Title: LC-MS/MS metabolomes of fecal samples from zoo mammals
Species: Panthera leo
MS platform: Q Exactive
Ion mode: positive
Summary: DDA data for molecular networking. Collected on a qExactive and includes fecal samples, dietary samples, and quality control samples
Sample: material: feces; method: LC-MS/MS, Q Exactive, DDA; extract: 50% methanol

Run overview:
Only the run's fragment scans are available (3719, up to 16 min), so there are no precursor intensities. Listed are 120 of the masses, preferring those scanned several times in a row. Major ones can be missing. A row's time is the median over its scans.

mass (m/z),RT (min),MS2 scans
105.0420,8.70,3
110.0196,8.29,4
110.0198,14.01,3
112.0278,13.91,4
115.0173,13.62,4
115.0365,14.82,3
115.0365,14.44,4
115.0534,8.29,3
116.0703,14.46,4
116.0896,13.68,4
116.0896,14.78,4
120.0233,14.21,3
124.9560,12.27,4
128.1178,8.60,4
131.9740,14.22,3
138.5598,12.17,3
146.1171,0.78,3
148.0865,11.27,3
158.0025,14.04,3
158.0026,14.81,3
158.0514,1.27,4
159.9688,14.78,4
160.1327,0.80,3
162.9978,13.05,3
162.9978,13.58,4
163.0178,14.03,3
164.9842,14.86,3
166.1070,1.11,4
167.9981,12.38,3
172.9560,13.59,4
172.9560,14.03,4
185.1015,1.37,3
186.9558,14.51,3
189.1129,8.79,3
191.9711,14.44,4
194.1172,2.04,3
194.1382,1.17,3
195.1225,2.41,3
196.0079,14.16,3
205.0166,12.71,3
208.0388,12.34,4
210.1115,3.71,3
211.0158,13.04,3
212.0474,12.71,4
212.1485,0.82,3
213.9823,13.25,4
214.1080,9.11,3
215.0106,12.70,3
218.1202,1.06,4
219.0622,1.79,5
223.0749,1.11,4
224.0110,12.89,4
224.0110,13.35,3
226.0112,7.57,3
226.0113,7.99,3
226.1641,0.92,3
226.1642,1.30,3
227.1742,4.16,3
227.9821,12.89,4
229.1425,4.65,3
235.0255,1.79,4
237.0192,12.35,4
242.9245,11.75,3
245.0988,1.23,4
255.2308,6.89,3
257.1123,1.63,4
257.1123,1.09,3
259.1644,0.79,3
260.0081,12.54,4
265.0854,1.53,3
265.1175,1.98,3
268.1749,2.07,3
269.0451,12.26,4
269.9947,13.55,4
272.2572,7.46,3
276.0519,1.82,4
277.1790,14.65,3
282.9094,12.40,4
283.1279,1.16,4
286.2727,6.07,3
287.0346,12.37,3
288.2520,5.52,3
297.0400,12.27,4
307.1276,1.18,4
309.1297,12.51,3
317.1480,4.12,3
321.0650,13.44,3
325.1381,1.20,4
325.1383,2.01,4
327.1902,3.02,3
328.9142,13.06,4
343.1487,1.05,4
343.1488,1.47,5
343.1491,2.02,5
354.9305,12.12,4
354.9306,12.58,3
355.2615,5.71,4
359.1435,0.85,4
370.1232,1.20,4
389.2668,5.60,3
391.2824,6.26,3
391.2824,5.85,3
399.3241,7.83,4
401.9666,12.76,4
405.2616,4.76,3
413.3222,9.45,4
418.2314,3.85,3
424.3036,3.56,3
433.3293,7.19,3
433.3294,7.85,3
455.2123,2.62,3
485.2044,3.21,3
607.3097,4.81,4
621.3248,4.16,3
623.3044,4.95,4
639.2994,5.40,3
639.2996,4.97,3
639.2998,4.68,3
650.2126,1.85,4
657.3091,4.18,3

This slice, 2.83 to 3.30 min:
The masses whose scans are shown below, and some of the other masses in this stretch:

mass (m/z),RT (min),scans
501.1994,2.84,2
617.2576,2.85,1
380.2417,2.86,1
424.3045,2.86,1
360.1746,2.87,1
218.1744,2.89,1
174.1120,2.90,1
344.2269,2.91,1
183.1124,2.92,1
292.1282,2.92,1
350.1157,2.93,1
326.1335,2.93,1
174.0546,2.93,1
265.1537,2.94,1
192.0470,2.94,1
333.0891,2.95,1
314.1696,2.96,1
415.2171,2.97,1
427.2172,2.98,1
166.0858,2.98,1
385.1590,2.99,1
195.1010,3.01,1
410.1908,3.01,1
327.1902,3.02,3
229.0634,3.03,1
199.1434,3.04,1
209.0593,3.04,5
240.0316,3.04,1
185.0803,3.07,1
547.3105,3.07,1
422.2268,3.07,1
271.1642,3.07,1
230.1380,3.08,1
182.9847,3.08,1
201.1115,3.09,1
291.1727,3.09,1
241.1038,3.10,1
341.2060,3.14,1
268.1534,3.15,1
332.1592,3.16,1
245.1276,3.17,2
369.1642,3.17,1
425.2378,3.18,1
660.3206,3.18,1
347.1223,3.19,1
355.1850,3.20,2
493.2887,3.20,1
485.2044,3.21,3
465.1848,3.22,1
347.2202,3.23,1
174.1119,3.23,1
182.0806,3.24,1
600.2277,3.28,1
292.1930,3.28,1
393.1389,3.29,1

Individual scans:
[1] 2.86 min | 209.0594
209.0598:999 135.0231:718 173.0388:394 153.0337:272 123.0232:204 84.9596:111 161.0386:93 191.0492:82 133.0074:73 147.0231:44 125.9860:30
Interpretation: Neutral losses: H2O to 191.0492, 2 H2O to 173.0388. Tentative formulas, best first: C14H9O2+, score 0.84.

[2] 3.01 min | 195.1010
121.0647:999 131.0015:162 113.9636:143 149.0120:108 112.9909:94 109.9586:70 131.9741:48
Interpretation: Ion formula probably C11H15O3+. Another ion of the same compound would help confirm this. Confidence 0.59.
Peaks:
121.0647: C8H9O+ (C3H6O2 lost)

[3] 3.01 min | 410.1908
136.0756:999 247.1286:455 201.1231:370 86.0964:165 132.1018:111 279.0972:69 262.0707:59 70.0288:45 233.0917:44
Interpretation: Composition C19H28N3O7+; not identified further. Confidence 1.00.
Peaks:
70.0288: C3H4NO+
86.0964: C5H12N+
132.1018: C6H14NO2+
136.0756: C8H10NO+
201.1231: C9H17N2O3+
233.0917: C12H13N2O3+
247.1286: C10H19N2O5+
262.0707: C13H12NO5+
279.0972: C13H15N2O5+

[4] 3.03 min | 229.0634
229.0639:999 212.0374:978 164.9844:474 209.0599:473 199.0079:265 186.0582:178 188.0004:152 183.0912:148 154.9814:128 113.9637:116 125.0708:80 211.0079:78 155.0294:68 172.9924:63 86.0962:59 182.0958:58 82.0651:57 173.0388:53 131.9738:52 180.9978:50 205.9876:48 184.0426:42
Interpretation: Reads as iron adduct ion (FeC11H18Na+). Confidence 0.83.

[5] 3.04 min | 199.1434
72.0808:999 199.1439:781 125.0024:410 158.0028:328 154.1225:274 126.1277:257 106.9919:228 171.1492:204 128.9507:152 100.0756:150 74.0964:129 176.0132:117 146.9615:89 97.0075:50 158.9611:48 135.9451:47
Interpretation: Ion formula probably C10H19N2O2+. Confidence 0.78.
Chance of each structure:
3,6-Diisopropylpiperazine-2,5-dione, CC(C)C1NC(=O)C(C(C)C)NC1=O as [M+H]+ (0.35)
Valylvaline, CC(C)C(N)C(=O)NC(C(=O)O)C(C)C as [M+H-H2O]+ (0.04)
3-ethyl-3-methyl-6-propan-2-ylpiperazine-2,5-dione, CCC1(C)NC(=O)C(C(C)C)NC1=O as [M+H]+ (0.04)
none of these (0.57)
Peaks:
72.0808: C4H10N+
74.0964: C4H12N+
100.0756: C5H10NO+ (C5H9NO lost)
126.1277: C8H16N+ (C2H3NO2 lost)
154.1225: C9H16NO+ (CH3NO lost)
171.1492: C9H19N2O+ (CO lost)
199.1439: C10H19N2O2+ (precursor)

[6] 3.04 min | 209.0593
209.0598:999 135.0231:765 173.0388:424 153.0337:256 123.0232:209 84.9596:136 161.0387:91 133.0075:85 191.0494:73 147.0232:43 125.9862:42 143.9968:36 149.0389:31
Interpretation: Reads as calcium adduct ion (CaC8H13N2O2+). This scan alone may not settle the call. Confidence 0.81.

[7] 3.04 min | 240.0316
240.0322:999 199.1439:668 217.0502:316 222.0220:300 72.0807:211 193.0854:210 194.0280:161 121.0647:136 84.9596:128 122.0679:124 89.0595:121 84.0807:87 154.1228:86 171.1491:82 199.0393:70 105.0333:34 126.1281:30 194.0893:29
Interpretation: Neutral losses: H2O to 222.0220, CH2O2 to 194.0280. Small ions: 121.0647 C8H9O+.

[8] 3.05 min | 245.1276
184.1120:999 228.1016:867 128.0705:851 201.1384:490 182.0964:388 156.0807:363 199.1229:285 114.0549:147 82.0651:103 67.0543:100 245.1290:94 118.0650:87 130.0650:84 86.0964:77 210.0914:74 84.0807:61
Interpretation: Composition C14H17N2O2+; not identified further. Confidence 0.99. Likely class: Carboxylic acids and derivatives.
Peaks:
67.0543: C5H7+
82.0651: C5H8N+
84.0807: C5H10N+
86.0964: C5H12N+
114.0549: C5H8NO2+
118.0650: C8H8N+
128.0705: C6H10NO2+
130.0650: C9H8N+
156.0807: C11H10N+ (C3H7NO2 lost)
182.0964: C13H12N+ (CH5NO2 lost)
184.1120: C13H14N+ (CH3NO2 lost)
199.1229: C13H15N2+ (CH2O2 lost)
201.1384: C13H17N2+ (CO2 lost)
210.0914: C14H12NO+ (H2O + NH3 lost)
228.1016: C14H14NO2+ (NH3 lost)
245.1290: C14H17N2O2+ (precursor)

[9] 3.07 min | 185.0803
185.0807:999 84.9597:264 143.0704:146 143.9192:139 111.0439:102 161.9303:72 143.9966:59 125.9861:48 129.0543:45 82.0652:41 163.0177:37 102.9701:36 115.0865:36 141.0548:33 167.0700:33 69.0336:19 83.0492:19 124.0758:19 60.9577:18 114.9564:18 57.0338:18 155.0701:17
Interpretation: Ion formula probably C9H13O4+. The call may need more than this one scan.

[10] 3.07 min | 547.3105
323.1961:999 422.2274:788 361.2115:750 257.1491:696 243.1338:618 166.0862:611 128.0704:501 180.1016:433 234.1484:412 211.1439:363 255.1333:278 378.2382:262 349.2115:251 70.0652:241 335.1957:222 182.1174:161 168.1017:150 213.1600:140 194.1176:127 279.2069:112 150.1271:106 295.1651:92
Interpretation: Small ions: 128.0704 C6H10NO2+, 70.0652 C4H8N+. Tentative formulas, best first: C28H43N4O7+, score 0.31.

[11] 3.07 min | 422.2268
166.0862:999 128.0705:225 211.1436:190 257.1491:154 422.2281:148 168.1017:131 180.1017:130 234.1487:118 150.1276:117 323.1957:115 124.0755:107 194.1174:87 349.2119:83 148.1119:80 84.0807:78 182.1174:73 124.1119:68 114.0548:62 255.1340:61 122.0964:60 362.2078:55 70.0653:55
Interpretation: C21H32N3O6+; most likely C21H31N3O6 as [M+H]+. No structure assigned. Confidence 0.73.
Peaks:
70.0653: C4H8N+
84.0807: C5H10N+
114.0548: C5H8NO2+
122.0964: C8H12N+
124.0755: C7H10NO+
124.1119: C8H14N+
128.0705: C6H10NO2+
148.1119: C10H14N+
150.1276: C10H16N+
166.0862: C9H12NO2+
168.1017: C9H14NO2+
180.1017: C10H14NO2+
182.1174: C10H16NO2+
194.1174: C11H16NO2+
211.1436: C11H19N2O2+
234.1487: C14H20NO2+
255.1340: C12H19N2O4+
257.1491: C12H21N2O4+
323.1957: C17H27N2O4+ (C4H5NO2 lost)
349.2119: C19H29N2O4+ (C2H3NO2 lost)
362.2078: C19H28N3O4+ (C2H4O2 lost)
422.2281: C21H32N3O6+ (precursor)

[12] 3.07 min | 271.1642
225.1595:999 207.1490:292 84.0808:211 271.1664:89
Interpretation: Ion formula probably C13H23N2O4+. Confidence 0.79. Likely class: Carboxylic acids and derivatives.
Chance of each structure for C13H22N2O4 [M+H]+:
3-methyl-2-[(7-oxoazepane-2-carbonyl)amino]pentanoic acid, CCC(C)C(NC(=O)C1CCCCC(=O)N1)C(=O)O (0.26)
4-methyl-2-[(7-oxoazepane-2-carbonyl)amino]pentanoic acid, CC(C)CC(NC(=O)C1CCCCC(=O)N1)C(=O)O (0.07)
2-amino-3-(4-heptyl-3-oxo-1,2-oxazol-5-yl)propanoic acid, CCCCCCCc1c(CC(N)C(=O)O)o[nH]c1=O (0.04)
none of these (0.63)
Peaks:
84.0808: C5H10N+
207.1490: C12H19N2O+ (CH2O2 + H2O lost)
225.1595: C12H21N2O2+ (CH2O2 lost)
271.1664: C13H23N2O4+ (precursor)

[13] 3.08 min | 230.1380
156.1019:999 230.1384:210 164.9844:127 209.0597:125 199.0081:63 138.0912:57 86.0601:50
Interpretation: C11H20NO4+; most likely C11H19NO4 as [M+H]+. No structure assigned. This scan alone may not settle the call. Confidence 0.82.
Peaks:
86.0601: C4H8NO+
138.0912: C8H12NO+ (C3H8O3 lost)
156.1019: C8H14NO2+ (C3H6O2 lost)
230.1384: C11H20NO4+ (precursor)

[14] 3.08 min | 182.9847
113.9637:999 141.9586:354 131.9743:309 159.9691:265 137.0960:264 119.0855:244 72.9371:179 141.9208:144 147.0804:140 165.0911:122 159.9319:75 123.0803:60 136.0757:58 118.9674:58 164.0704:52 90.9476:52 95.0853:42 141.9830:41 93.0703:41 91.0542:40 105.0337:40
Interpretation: Reads as iron adduct ion (FeC5H7N2O2+). This scan alone may not settle the call. Confidence 0.91.

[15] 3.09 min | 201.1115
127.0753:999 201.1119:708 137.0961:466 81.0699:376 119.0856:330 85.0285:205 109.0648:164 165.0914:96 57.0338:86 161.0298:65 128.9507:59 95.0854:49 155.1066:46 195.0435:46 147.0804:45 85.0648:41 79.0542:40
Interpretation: Composition C10H17O4+; not identified further. Confidence 1.00.
Peaks:
57.0338: C3H5O+
79.0542: C6H7+
81.0699: C6H9+
85.0285: C4H5O2+
85.0648: C5H9O+
95.0854: C7H11+
109.0648: C7H9O+ (C3H8O3 lost)
119.0856: C9H11+
127.0753: C7H11O2+ (C3H6O2 lost)
137.0961: C9H13O+ (CH2O2 + H2O lost)
147.0804: C10H11O+ (3 H2O lost)
155.1066: C9H15O2+ (CH2O2 lost)
165.0914: C10H13O2+ (2 H2O lost)
201.1119: C10H17O4+ (precursor)

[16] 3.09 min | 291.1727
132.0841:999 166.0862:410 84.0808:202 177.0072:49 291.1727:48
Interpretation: C13H27N2O3S+; most likely C13H26N2O3S as [M+H]+. No structure assigned. Confidence 0.70. Likely class: Carboxylic acids and derivatives.
Peaks:
84.0808: C5H10N+
132.0841: C6H14NS+
291.1727: C13H27N2O3S+ (precursor)

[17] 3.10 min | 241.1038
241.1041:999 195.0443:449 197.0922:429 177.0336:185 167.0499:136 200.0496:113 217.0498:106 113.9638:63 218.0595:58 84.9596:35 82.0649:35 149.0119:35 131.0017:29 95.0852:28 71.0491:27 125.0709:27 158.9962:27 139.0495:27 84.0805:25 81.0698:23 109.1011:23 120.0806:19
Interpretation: Small ions: 109.1011 C8H13+, 95.0852 C7H11+, 84.0805 C5H10N+, 81.0698 C6H9+, 71.0491 C4H7O+.

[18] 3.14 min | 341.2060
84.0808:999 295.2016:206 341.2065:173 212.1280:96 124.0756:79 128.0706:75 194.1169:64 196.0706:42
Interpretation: C17H29N2O5+; most likely C17H28N2O5 as [M+H]+. No structure assigned. Confidence 0.81.
Peaks:
84.0808: C5H10N+
124.0756: C7H10NO+
128.0706: C6H10NO2+
194.1169: C11H16NO2+
212.1280: C11H18NO3+
295.2016: C16H27N2O3+ (CH2O2 lost)
341.2065: C17H29N2O5+ (precursor)

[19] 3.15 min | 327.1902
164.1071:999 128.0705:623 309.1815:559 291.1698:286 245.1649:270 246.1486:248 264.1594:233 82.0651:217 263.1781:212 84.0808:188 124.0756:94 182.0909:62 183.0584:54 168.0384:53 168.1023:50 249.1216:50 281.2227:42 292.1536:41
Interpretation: C16H27N2O5+; most likely C16H26N2O5 as [M+H]+. No structure assigned. Confidence 0.82.
Chance of each structure for C16H26N2O5 [M+H]+:
CC(=NCC(O)CCC(N)C(=O)O)C1=C(O)CC(C)(C)CC1=O (in silico) (0.10)
CC(=NCCCCC(N)C(=O)O)C1=C(O)C(O)C(C)(C)CC1=O (in silico) (0.03)
none of these (0.87)
Peaks:
82.0651: C5H8N+
84.0808: C5H10N+
124.0756: C7H10NO+
128.0705: C6H10NO2+
164.1071: C10H14NO+
168.1023: C9H14NO2+
245.1649: C15H21N2O+
246.1486: C15H20NO2+
264.1594: C15H22NO3+ (CH5NO2 lost)
291.1698: C16H23N2O3+ (2 H2O lost)
292.1536: C16H22NO4+ (H2O + NH3 lost)
309.1815: C16H25N2O4+ (H2O lost)

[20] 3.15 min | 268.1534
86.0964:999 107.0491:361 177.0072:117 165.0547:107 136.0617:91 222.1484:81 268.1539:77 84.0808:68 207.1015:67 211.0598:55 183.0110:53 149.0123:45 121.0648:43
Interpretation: Composition C14H22NO4+; not identified further. Confidence 0.97.
Peaks:
84.0808: C5H10N+
86.0964: C5H12N+
107.0491: C7H7O+
121.0648: C8H9O+
165.0547: C9H9O3+
207.1015: C12H15O3+ (C2H7NO lost)
222.1484: C13H20NO2+ (CH2O2 lost)
268.1539: C14H22NO4+ (precursor)

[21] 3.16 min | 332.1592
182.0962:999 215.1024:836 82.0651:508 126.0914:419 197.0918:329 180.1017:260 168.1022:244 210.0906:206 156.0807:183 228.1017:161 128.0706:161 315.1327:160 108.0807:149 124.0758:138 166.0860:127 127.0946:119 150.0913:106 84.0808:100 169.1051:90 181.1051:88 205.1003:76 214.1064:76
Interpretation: Ion formula probably C17H22N3O4+. Confidence 0.55.
Peaks:
82.0651: C5H8N+
84.0808: C5H10N+
108.0807: C7H10N+
124.0758: C7H10NO+
126.0914: C7H12NO+
128.0706: C6H10NO2+
150.0913: C9H12NO+
156.0807: C11H10N+
166.0860: C9H12NO2+
168.1022: C9H14NO2+
180.1017: C10H14NO2+
182.0962: C13H12N+
197.0918: C9H13N2O3+
205.1003: C16H13+
210.0906: C14H12NO+
214.1064: C10H16NO4+
215.1024: C9H15N2O4+
228.1017: C14H14NO2+
315.1327: C17H19N2O4+ (NH3 lost)

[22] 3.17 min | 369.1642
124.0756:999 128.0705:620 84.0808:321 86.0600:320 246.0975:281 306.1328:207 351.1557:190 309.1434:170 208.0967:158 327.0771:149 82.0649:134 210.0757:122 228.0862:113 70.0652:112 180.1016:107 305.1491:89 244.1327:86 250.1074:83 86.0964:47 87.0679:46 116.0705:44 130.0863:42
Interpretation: Ion formula probably C17H25N2O7+. Confidence 0.87.
Peaks:
70.0652: C4H8N+
82.0649: C5H8N+
84.0808: C5H10N+
86.0600: C4H8NO+
86.0964: C5H12N+
116.0705: C5H10NO2+
124.0756: C7H10NO+
128.0705: C6H10NO2+
130.0863: C6H12NO2+
180.1016: C10H14NO2+
208.0967: C11H14NO3+
210.0757: C10H12NO4+
228.0862: C10H14NO5+
244.1327: C15H18NO2+
246.0975: C10H16NO6+
250.1074: C13H16NO4+
305.1491: C16H21N2O4+ (CH2O2 + H2O lost)
306.1328: C16H20NO5+ (CH5NO2 lost)
309.1434: C15H21N2O5+ (C2H4O2 lost)
351.1557: C17H23N2O6+ (H2O lost)

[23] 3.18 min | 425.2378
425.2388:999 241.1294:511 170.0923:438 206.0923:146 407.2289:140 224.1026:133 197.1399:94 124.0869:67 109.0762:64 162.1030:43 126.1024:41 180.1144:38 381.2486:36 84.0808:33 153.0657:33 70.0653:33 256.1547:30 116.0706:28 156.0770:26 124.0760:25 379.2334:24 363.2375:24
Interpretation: C20H33N4O6+; most likely C20H32N4O6 as [M+H]+. No structure assigned. Confidence 0.91. Likely class: Peptidomimetics.
Chance of each structure for C20H32N4O6 [M+H]+:
Cn1cncc1CC(NC(=O)CCNC(=O)CCCCCCCCC(=O)O)C(=O)O (in silico) (0.23)
none of these (0.77)
Peaks:
70.0653: C4H8N+
84.0808: C5H10N+
109.0762: C6H9N2+
116.0706: C5H10NO2+
124.0760: C7H10NO+
124.0869: C6H10N3+
126.1024: C6H12N3+
153.0657: C7H9N2O2+
156.0770: C6H10N3O2+
162.1030: C9H12N3+
170.0923: C7H12N3O2+
197.1399: C9H17N4O+
206.0923: C10H12N3O2+
224.1026: C10H14N3O3+
241.1294: C10H17N4O3+
256.1547: C13H22NO4+
379.2334: C19H31N4O4+ (CH2O2 lost)
381.2486: C19H33N4O4+ (CO2 lost)
407.2289: C20H31N4O5+ (H2O lost)
425.2388: C20H33N4O6+ (precursor)

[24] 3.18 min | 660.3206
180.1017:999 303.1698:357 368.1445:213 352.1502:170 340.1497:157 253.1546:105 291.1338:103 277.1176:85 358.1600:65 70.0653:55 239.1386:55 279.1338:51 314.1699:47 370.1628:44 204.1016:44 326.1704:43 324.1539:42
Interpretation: Ion formula probably C32H46N5O10+. Confidence 0.56. Likely class: Peptidomimetics.
Peaks:
70.0653: C4H8N+
180.1017: C10H14NO2+
204.1016: C12H14NO2+
239.1386: C12H19N2O3+
253.1546: C13H21N2O3+
277.1176: C14H17N2O4+
279.1338: C14H19N2O4+
291.1338: C15H19N2O4+
303.1698: C17H23N2O3+
314.1699: C14H24N3O5+
326.1704: C15H24N3O5+
340.1497: C15H22N3O6+
352.1502: C16H22N3O6+
368.1445: C16H22N3O7+

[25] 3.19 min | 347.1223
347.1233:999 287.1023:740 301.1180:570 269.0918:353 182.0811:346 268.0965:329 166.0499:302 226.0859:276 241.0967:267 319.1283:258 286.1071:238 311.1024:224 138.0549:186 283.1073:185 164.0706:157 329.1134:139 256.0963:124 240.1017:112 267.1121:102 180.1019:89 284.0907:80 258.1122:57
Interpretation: C17H19N2O6+; most likely C17H18N2O6 as [M+H]+. No structure assigned. Confidence 0.81.
Peaks:
138.0549: C7H8NO2+
164.0706: C9H10NO2+
166.0499: C8H8NO3+
180.1019: C10H14NO2+
182.0811: C9H12NO3+
226.0859: C14H12NO2+
240.1017: C15H14NO2+
241.0967: C14H13N2O2+
256.0963: C15H14NO3+ (C2H5NO3 lost)
258.1122: C15H16NO3+ (C2H3NO3 lost)
267.1121: C16H15N2O2+ (CH4O4 lost)
268.0965: C16H14NO3+ (CH5NO3 lost)
269.0918: C15H13N2O3+ (C2H6O3 lost)
283.1073: C16H15N2O3+ (CH2O2 + H2O lost)
284.0907: C16H14NO4+ (CH5NO2 lost)
286.1071: C16H16NO4+ (CH3NO2 lost)
287.1023: C15H15N2O4+ (C2H4O2 lost)
301.1180: C16H17N2O4+ (CH2O2 lost)
311.1024: C17H15N2O4+ (2 H2O lost)
319.1283: C16H19N2O5+ (CO lost)
329.1134: C17H17N2O5+ (H2O lost)
347.1233: C17H19N2O6+ (precursor)

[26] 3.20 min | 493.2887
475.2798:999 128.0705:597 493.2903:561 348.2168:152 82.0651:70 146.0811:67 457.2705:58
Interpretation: Ion formula probably C26H41N2O7+. Confidence 0.89. Likely class: Carboxylic acids and derivatives.
Peaks:
82.0651: C5H8N+
128.0705: C6H10NO2+
146.0811: C6H12NO3+
348.2168: C20H30NO4+
457.2705: C26H37N2O5+ (2 H2O lost)
475.2798: C26H39N2O6+ (H2O lost)
493.2903: C26H41N2O7+ (precursor)

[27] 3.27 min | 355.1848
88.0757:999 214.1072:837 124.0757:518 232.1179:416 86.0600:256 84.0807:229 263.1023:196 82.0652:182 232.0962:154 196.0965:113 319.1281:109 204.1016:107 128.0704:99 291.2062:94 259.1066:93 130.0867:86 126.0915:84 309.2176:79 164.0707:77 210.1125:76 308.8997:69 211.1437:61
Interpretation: C17H27N2O6+; most likely C17H26N2O6 as [M+H]+. No structure assigned. Confidence 0.87. Likely class: Carboxylic acids and derivatives. This scan alone may not settle the call.
Peaks:
82.0652: C5H8N+
84.0807: C5H10N+
86.0600: C4H8NO+
88.0757: C4H10NO+
124.0757: C7H10NO+
126.0915: C7H12NO+
128.0704: C6H10NO2+
130.0867: C6H12NO2+
164.0707: C9H10NO2+
196.0965: C10H14NO3+
204.1016: C12H14NO2+
210.1125: C11H16NO3+
211.1437: C11H19N2O2+
214.1072: C10H16NO4+
232.1179: C10H18NO5+

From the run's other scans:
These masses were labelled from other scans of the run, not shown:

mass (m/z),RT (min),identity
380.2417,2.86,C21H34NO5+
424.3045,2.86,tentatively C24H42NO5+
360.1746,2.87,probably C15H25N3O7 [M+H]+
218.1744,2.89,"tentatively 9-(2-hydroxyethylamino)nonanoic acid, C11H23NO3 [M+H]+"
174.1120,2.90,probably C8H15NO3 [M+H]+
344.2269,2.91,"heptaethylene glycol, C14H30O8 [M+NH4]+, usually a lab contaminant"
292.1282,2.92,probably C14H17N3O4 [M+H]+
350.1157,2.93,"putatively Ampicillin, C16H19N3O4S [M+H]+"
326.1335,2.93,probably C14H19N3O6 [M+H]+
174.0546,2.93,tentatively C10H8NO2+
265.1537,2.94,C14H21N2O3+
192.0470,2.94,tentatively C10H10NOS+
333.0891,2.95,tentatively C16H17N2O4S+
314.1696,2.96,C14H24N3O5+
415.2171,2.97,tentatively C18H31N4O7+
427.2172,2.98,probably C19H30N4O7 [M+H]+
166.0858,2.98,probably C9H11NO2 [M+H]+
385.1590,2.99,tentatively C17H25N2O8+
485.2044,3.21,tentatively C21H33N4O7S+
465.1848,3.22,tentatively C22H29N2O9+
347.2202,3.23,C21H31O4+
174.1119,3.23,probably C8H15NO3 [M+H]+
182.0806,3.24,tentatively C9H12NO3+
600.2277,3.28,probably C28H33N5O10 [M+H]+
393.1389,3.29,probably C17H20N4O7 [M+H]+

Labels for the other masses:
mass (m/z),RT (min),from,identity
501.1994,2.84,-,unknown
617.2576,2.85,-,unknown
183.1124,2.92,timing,probably [M+NH4]+ of the molecule that gives 166.0858 (C9H11NO2)
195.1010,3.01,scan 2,tentatively C11H15O3+
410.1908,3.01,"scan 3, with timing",probably [M+H-NH3]+ of the molecule that gives 427.2172 (C19H30N4O7)
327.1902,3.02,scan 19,probably C16H26N2O5 [M+H]+
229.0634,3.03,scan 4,probably an iron adduct ion
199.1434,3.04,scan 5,tentatively C10H19N2O2+
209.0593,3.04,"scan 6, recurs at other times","probably a calcium adduct ion (perhaps background, or a peak's tail)"
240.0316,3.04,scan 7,unknown
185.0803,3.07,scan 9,tentatively C9H13O4+
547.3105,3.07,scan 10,unknown
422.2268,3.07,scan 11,probably C21H31N3O6 [M+H]+
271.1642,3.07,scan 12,tentatively C13H23N2O4+
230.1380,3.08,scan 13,probably C11H19NO4 [M+H]+
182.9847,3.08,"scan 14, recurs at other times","probably an iron adduct ion (perhaps background, or a peak's tail)"
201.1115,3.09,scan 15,C10H17O4+
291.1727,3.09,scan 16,probably C13H26N2O3S [M+H]+
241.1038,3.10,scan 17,unknown
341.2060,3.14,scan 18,probably C17H28N2O5 [M+H]+
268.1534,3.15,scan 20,C14H22NO4+
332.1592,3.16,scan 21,tentatively C17H22N3O4+
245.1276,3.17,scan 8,C14H17N2O2+
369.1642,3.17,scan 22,tentatively C17H25N2O7+
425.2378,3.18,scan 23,probably C20H32N4O6 [M+H]+
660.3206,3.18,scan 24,tentatively C32H46N5O10+
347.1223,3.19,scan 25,probably C17H18N2O6 [M+H]+
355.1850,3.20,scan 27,probably C17H26N2O6 [M+H]+
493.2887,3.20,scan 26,tentatively C26H41N2O7+
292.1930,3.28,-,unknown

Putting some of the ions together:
- At 2.98 min, 2 masses probably come from one molecule, C19H30N4O7: 427.2172 [M+H]+ and 410.1908 [M+H-NH3]+.
- At 2.98 min, 2 masses probably come from one molecule, C9H11NO2: 166.0858 [M+H]+ and 183.1124 [M+NH4]+.